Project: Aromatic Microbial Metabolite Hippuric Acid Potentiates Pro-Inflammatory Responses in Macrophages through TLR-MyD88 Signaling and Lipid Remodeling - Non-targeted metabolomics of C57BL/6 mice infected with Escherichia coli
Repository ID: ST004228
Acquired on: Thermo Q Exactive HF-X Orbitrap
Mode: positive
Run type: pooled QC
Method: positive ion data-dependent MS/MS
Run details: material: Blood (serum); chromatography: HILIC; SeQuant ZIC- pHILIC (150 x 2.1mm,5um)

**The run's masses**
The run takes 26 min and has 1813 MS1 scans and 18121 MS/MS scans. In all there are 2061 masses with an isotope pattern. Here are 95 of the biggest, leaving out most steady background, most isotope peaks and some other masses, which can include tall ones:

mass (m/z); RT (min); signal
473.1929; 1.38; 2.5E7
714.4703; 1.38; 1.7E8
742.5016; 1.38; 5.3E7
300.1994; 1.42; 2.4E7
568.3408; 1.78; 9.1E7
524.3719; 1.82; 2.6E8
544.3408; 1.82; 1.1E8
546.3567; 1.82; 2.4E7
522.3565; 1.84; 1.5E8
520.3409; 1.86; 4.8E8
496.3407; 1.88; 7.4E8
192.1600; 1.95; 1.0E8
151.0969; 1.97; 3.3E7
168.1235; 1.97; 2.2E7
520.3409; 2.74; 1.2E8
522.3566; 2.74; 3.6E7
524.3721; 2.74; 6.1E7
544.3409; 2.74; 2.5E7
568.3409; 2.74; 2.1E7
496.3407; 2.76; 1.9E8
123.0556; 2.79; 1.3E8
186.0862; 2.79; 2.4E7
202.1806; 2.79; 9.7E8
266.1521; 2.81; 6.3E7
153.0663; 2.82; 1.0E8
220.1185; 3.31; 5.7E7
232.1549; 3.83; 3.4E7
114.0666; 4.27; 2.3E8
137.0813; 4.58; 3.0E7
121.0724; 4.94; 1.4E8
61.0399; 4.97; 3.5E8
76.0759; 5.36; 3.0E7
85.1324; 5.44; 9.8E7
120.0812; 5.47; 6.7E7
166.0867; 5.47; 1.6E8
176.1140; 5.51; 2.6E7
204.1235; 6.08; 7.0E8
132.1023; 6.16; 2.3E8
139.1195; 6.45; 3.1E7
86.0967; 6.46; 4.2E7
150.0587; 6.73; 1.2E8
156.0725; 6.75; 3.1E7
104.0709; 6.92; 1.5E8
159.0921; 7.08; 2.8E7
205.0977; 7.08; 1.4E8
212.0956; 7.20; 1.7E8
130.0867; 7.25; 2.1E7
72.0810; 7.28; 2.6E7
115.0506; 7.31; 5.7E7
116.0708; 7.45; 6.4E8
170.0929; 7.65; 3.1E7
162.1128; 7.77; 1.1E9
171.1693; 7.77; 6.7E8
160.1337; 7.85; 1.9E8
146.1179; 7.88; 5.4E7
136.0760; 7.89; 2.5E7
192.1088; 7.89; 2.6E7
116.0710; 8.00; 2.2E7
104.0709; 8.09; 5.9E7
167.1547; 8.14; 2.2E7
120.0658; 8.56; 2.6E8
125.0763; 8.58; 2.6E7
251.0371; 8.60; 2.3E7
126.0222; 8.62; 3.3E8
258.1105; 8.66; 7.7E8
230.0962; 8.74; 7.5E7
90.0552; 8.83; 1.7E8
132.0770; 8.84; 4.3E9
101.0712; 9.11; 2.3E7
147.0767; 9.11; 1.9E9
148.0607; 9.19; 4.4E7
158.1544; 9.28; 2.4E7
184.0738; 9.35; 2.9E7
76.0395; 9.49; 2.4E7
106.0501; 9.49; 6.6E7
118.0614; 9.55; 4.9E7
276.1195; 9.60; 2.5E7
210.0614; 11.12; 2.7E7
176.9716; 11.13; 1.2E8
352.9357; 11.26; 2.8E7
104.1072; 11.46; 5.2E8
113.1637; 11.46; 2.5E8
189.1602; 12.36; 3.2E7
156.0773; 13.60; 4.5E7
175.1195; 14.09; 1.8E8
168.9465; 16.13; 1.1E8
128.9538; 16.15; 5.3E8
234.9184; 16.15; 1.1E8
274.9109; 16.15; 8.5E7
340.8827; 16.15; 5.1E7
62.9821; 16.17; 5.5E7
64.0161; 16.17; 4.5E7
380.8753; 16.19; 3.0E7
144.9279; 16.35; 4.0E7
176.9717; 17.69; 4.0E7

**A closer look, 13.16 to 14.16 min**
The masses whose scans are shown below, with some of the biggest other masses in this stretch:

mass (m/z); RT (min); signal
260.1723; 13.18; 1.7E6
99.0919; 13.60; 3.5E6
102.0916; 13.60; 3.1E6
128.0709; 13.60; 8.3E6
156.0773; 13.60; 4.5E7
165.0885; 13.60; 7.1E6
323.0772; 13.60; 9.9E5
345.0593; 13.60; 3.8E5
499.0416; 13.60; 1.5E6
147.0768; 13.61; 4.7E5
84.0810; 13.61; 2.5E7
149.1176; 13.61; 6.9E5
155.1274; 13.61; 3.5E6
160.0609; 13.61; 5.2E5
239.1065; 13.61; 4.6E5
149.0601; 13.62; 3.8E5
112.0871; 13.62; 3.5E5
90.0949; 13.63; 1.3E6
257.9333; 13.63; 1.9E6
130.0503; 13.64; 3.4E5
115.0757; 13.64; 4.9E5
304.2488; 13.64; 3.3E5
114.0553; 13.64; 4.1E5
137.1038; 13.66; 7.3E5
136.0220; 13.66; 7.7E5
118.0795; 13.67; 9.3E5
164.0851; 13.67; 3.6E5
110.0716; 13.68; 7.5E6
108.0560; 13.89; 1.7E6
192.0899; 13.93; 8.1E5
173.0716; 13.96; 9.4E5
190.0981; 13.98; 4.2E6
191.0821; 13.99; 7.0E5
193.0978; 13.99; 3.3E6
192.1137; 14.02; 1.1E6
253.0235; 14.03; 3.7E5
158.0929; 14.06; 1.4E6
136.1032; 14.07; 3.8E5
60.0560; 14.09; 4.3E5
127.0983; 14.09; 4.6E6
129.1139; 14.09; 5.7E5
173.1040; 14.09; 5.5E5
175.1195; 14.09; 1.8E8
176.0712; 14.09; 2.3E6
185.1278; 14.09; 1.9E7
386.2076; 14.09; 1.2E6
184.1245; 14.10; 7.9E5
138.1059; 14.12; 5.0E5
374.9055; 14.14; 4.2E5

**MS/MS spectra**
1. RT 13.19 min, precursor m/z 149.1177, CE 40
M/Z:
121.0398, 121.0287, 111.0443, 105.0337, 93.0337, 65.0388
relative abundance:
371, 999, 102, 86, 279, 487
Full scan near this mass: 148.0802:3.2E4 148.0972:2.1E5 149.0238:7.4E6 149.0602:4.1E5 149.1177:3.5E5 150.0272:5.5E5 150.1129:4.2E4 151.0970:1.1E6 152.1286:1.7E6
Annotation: Ion formula probably C7H17O3+. The spectrum may be mixed.

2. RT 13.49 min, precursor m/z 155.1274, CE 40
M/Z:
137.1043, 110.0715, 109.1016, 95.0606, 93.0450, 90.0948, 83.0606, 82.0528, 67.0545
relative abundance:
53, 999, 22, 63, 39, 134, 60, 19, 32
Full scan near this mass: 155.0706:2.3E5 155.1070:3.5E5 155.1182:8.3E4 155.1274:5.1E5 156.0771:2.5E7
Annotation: By mass alone: 95.0606 C5H7N2+, 83.0606 C4H7N2+. No confident formula. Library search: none. The spectrum may be mixed.

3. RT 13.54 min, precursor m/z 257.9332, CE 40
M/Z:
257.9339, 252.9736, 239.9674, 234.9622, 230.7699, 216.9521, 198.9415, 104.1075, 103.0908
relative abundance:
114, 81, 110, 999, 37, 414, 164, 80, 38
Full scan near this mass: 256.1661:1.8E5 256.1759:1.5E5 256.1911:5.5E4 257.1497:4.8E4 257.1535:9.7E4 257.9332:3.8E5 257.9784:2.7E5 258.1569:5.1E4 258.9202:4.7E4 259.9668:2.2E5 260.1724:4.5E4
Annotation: Reads as inorganic or metal-containing ion. (p = 0.80)

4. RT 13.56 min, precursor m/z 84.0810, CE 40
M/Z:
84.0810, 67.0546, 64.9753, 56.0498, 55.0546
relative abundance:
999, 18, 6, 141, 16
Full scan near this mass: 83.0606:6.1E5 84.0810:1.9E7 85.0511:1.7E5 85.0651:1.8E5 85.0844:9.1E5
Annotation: Ion formula C5H10N+; adduct and structure open. (p = 1.00).
Structure candidates, most likely first:
- Prolinol, OCC1CCCN1 as [M+H-H2O]+ (8%)
- piperidin-3-ol, OC1CCCNC1 as [M+H-H2O]+ (8%)
- Tetrahydropyridine, C1=CNCCC1 as [M+H]+ (5%)
- other (79%)

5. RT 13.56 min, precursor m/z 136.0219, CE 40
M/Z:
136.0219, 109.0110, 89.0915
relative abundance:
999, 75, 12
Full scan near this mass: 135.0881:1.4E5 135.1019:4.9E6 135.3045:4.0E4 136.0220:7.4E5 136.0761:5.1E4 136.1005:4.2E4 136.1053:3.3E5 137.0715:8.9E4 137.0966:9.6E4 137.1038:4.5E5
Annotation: Neutral losses: HCN to 109.0110. Ion formula C7H6NS+; adduct and structure open. (p = 0.98) Likely class: Benzothiazoles. This scan alone may not settle the call.

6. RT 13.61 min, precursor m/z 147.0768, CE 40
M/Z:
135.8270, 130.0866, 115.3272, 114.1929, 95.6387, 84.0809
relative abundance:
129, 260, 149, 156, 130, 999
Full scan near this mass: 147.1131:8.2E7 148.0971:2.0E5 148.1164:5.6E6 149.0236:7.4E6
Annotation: C5H11N2O3+; most likely C5H10N2O3 as [M+H]+. No structure assigned. The spectrum may be mixed.

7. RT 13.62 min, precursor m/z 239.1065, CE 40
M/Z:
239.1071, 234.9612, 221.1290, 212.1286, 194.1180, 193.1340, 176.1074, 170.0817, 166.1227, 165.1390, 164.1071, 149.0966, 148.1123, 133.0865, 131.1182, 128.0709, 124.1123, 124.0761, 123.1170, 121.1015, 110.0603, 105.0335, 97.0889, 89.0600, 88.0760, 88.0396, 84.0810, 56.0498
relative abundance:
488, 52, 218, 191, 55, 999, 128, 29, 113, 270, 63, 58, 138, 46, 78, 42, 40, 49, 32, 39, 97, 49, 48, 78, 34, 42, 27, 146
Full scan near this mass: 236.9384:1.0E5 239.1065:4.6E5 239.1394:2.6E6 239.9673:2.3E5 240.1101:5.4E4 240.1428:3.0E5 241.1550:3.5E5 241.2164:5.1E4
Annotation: Ion formula C8H19N2O4S+; adduct and structure open. Some main peaks are unassigned, so the spectrum may be mixed. The spectrum may be mixed.

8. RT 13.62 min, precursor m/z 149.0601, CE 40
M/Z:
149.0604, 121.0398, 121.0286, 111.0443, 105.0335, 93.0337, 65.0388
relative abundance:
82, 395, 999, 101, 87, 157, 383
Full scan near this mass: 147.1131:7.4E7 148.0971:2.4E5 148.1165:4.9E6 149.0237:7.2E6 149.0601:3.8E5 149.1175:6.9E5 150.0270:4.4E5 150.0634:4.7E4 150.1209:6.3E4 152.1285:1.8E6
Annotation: Ion formula C9H9O2+; adduct and structure open. (p = 1.00).
Structure candidates for C9H10O3 [M+H-H2O]+, most likely first:
- Ethyl salicylate, CCOC(=O)c1ccccc1O (20%)
- 2-Ethoxybenzoic acid, CCOc1ccccc1C(=O)O (3%)
- other (77%)

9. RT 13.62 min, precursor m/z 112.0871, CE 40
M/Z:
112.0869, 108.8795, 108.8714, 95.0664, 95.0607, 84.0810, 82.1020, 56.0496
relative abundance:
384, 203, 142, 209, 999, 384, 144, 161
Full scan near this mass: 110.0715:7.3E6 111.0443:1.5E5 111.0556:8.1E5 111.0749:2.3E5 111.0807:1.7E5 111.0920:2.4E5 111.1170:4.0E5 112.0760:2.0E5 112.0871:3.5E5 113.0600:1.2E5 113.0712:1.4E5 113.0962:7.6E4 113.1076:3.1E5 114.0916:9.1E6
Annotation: Ion formula C5H10N3+; adduct and structure open. Possibly formed in the source. (p = 1.00)

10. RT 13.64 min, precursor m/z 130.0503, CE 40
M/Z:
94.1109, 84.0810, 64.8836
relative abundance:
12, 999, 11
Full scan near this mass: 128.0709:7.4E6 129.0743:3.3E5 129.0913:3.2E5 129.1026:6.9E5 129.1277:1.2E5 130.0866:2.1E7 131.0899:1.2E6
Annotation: Ion formula probably C5H8NO3+. Some main peaks are unassigned, so the spectrum may be mixed. The spectrum may be mixed.

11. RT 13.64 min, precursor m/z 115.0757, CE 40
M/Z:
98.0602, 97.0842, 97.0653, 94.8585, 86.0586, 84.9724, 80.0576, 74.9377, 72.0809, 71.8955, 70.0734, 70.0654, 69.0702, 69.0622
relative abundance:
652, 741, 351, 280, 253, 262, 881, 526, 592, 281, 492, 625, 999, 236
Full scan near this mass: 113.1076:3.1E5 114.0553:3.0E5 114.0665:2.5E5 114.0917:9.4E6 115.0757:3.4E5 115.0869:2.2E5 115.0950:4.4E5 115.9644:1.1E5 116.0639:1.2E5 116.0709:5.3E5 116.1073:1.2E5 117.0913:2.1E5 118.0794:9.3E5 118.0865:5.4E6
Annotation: Neutral losses: H2O to 97.0653, CH2O2 to 69.0702. By mass alone: 97.0653 C6H9O+, 70.0654 C4H8N+, 69.0702 C5H9+. Possible markers: 70.0654 (proline immonium). No confident formula. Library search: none. The spectrum may be mixed.

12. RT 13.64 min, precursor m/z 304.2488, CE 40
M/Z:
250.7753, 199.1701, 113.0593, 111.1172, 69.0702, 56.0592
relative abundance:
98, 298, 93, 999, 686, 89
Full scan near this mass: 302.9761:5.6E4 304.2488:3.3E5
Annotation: Likely 2,2,4-Trimethyl-1,3-pentadienol diisobutyrate, CC(C)C(=O)OCC(C)(C)C(OC(=O)C(C)C)C(C)C or a close isomer (C16H30O4, [M+NH4]+). (p = 0.81). Likely class: Carboxylic acids and derivatives.
Structure candidates for C16H30O4 [M+NH4]+, most likely first:
- 2,2,4-Trimethyl-1,3-pentadienol diisobutyrate, CC(C)C(=O)OCC(C)(C)C(OC(=O)C(C)C)C(C)C (45%)
- other (55%)

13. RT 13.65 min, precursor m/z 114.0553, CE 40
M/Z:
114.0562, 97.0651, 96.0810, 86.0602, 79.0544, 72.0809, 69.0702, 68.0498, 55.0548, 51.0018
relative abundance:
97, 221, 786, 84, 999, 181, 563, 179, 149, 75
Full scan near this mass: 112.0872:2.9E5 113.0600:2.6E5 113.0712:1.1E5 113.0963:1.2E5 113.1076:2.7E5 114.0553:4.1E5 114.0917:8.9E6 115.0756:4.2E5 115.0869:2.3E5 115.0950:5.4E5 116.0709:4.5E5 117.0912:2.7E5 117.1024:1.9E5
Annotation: C5H8NO2+; most likely C5H7NO2 as [M+H]+. No structure assigned. The spectrum may be mixed.

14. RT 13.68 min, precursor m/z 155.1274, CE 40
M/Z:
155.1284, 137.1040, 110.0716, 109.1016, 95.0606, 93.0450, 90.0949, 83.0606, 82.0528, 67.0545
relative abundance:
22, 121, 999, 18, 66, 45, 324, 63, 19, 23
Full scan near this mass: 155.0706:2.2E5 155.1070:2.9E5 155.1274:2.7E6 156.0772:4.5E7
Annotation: By mass alone: 95.0606 C5H7N2+, 83.0606 C4H7N2+. No confident formula. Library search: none.

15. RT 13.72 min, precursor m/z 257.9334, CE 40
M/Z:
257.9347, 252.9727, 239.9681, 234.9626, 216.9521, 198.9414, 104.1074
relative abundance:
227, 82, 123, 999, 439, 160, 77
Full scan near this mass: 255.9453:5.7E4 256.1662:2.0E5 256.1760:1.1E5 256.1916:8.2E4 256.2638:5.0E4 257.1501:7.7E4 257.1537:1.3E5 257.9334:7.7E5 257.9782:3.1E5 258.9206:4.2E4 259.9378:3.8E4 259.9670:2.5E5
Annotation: Reads as inorganic or metal-containing ion. (p = 0.80)

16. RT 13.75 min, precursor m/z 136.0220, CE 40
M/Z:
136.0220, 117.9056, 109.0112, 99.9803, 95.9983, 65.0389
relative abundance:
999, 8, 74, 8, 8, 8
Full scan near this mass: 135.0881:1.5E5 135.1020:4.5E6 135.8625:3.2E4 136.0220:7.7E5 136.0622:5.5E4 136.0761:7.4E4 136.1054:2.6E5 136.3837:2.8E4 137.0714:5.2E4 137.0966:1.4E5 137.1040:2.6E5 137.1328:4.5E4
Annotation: Ion formula C7H6NS+; adduct and structure open. (p = 1.00) Likely class: Benzothiazoles.

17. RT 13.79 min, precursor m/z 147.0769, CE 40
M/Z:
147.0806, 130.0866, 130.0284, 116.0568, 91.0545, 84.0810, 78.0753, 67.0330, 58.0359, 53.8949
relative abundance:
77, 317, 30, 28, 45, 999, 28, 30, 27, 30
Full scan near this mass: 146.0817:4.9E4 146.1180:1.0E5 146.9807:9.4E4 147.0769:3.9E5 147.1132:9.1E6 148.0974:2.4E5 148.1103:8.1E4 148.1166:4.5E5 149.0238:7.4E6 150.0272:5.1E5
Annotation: Ion formula C5H11N2O3+; adduct and structure open. This scan alone may not settle the call. The spectrum may be mixed.

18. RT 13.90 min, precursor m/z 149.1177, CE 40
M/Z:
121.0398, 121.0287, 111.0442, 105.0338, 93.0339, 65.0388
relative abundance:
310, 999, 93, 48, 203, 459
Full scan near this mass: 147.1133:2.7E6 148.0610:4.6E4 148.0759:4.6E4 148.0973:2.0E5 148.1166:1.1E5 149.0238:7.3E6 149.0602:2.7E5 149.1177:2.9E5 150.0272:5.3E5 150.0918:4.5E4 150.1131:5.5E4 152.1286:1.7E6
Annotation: Ion formula probably C7H17O3+. The spectrum may be mixed.

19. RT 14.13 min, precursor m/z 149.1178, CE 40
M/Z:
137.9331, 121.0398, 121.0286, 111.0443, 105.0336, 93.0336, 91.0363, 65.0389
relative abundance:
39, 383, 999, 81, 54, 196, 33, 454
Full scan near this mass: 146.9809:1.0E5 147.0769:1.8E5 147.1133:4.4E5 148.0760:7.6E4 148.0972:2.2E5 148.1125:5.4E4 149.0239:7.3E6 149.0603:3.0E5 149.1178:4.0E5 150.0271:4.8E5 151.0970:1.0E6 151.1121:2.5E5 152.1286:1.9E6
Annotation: Ion formula probably C7H17O3+. The spectrum may be mixed.

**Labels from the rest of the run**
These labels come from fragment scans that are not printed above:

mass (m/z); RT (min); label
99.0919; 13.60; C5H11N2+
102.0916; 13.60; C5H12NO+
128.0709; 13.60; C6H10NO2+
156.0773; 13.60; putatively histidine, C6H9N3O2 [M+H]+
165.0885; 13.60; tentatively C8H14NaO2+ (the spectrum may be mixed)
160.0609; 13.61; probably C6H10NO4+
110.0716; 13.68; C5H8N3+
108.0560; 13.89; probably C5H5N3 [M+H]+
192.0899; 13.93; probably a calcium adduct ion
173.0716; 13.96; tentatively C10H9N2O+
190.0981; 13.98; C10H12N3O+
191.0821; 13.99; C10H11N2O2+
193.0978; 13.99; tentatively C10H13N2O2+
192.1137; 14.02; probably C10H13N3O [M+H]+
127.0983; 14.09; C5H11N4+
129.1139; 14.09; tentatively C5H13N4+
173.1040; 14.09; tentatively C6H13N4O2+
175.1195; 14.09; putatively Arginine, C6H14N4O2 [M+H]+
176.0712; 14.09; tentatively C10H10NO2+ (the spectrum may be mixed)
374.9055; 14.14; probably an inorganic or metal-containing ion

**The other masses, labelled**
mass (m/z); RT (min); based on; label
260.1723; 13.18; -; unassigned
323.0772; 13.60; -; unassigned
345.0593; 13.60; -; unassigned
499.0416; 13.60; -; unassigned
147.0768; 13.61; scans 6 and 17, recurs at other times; probably C5H10N2O3 [M+H]+ (the spectrum may be mixed) (perhaps background, or a peak's tail)
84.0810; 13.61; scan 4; C5H10N+
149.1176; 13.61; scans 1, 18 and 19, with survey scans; probably an isotope peak of 147.1131, and not the ion that its scan alone suggests
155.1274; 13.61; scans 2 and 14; unassigned
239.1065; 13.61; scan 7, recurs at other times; probably C8H19N2O4S+ (the spectrum may be mixed) (perhaps background, or a peak's tail)
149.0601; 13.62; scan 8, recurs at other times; C9H9O2+ (perhaps background, or a peak's tail)
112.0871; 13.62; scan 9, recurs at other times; C5H10N3+ (perhaps background, or a peak's tail)
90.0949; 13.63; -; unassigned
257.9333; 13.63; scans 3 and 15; probably an inorganic or metal-containing ion
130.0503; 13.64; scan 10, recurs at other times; tentatively C5H8NO3+ (the spectrum may be mixed) (perhaps background, or a peak's tail)
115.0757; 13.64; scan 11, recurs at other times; unassigned (perhaps background, or a peak's tail)
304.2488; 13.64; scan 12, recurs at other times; likely 2,2,4-Trimethyl-1,3-pentadienol diisobutyrate or an isomer, C16H30O4 [M+NH4]+, usually a lab contaminant (perhaps background, or a peak's tail)
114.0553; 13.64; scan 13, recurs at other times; probably C5H7NO2 [M+H]+ (the spectrum may be mixed) (perhaps background, or a peak's tail)
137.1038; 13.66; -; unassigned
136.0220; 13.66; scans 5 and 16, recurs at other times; probably C7H6NS+ (perhaps background, or a peak's tail)
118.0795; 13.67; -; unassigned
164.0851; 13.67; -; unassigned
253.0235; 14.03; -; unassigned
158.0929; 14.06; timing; probably [M+H-NH3]+ of the molecule that gives 175.1195 (putatively Arginine)
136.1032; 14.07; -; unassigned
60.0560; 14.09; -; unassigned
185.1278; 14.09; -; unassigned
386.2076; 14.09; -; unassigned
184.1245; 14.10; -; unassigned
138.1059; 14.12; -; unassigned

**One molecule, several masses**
- At 14.09 min, 2 masses probably come from one molecule, putatively Arginine (C6H14N4O2): 175.1195 [M+H]+ and 158.0929 [M+H-NH3]+.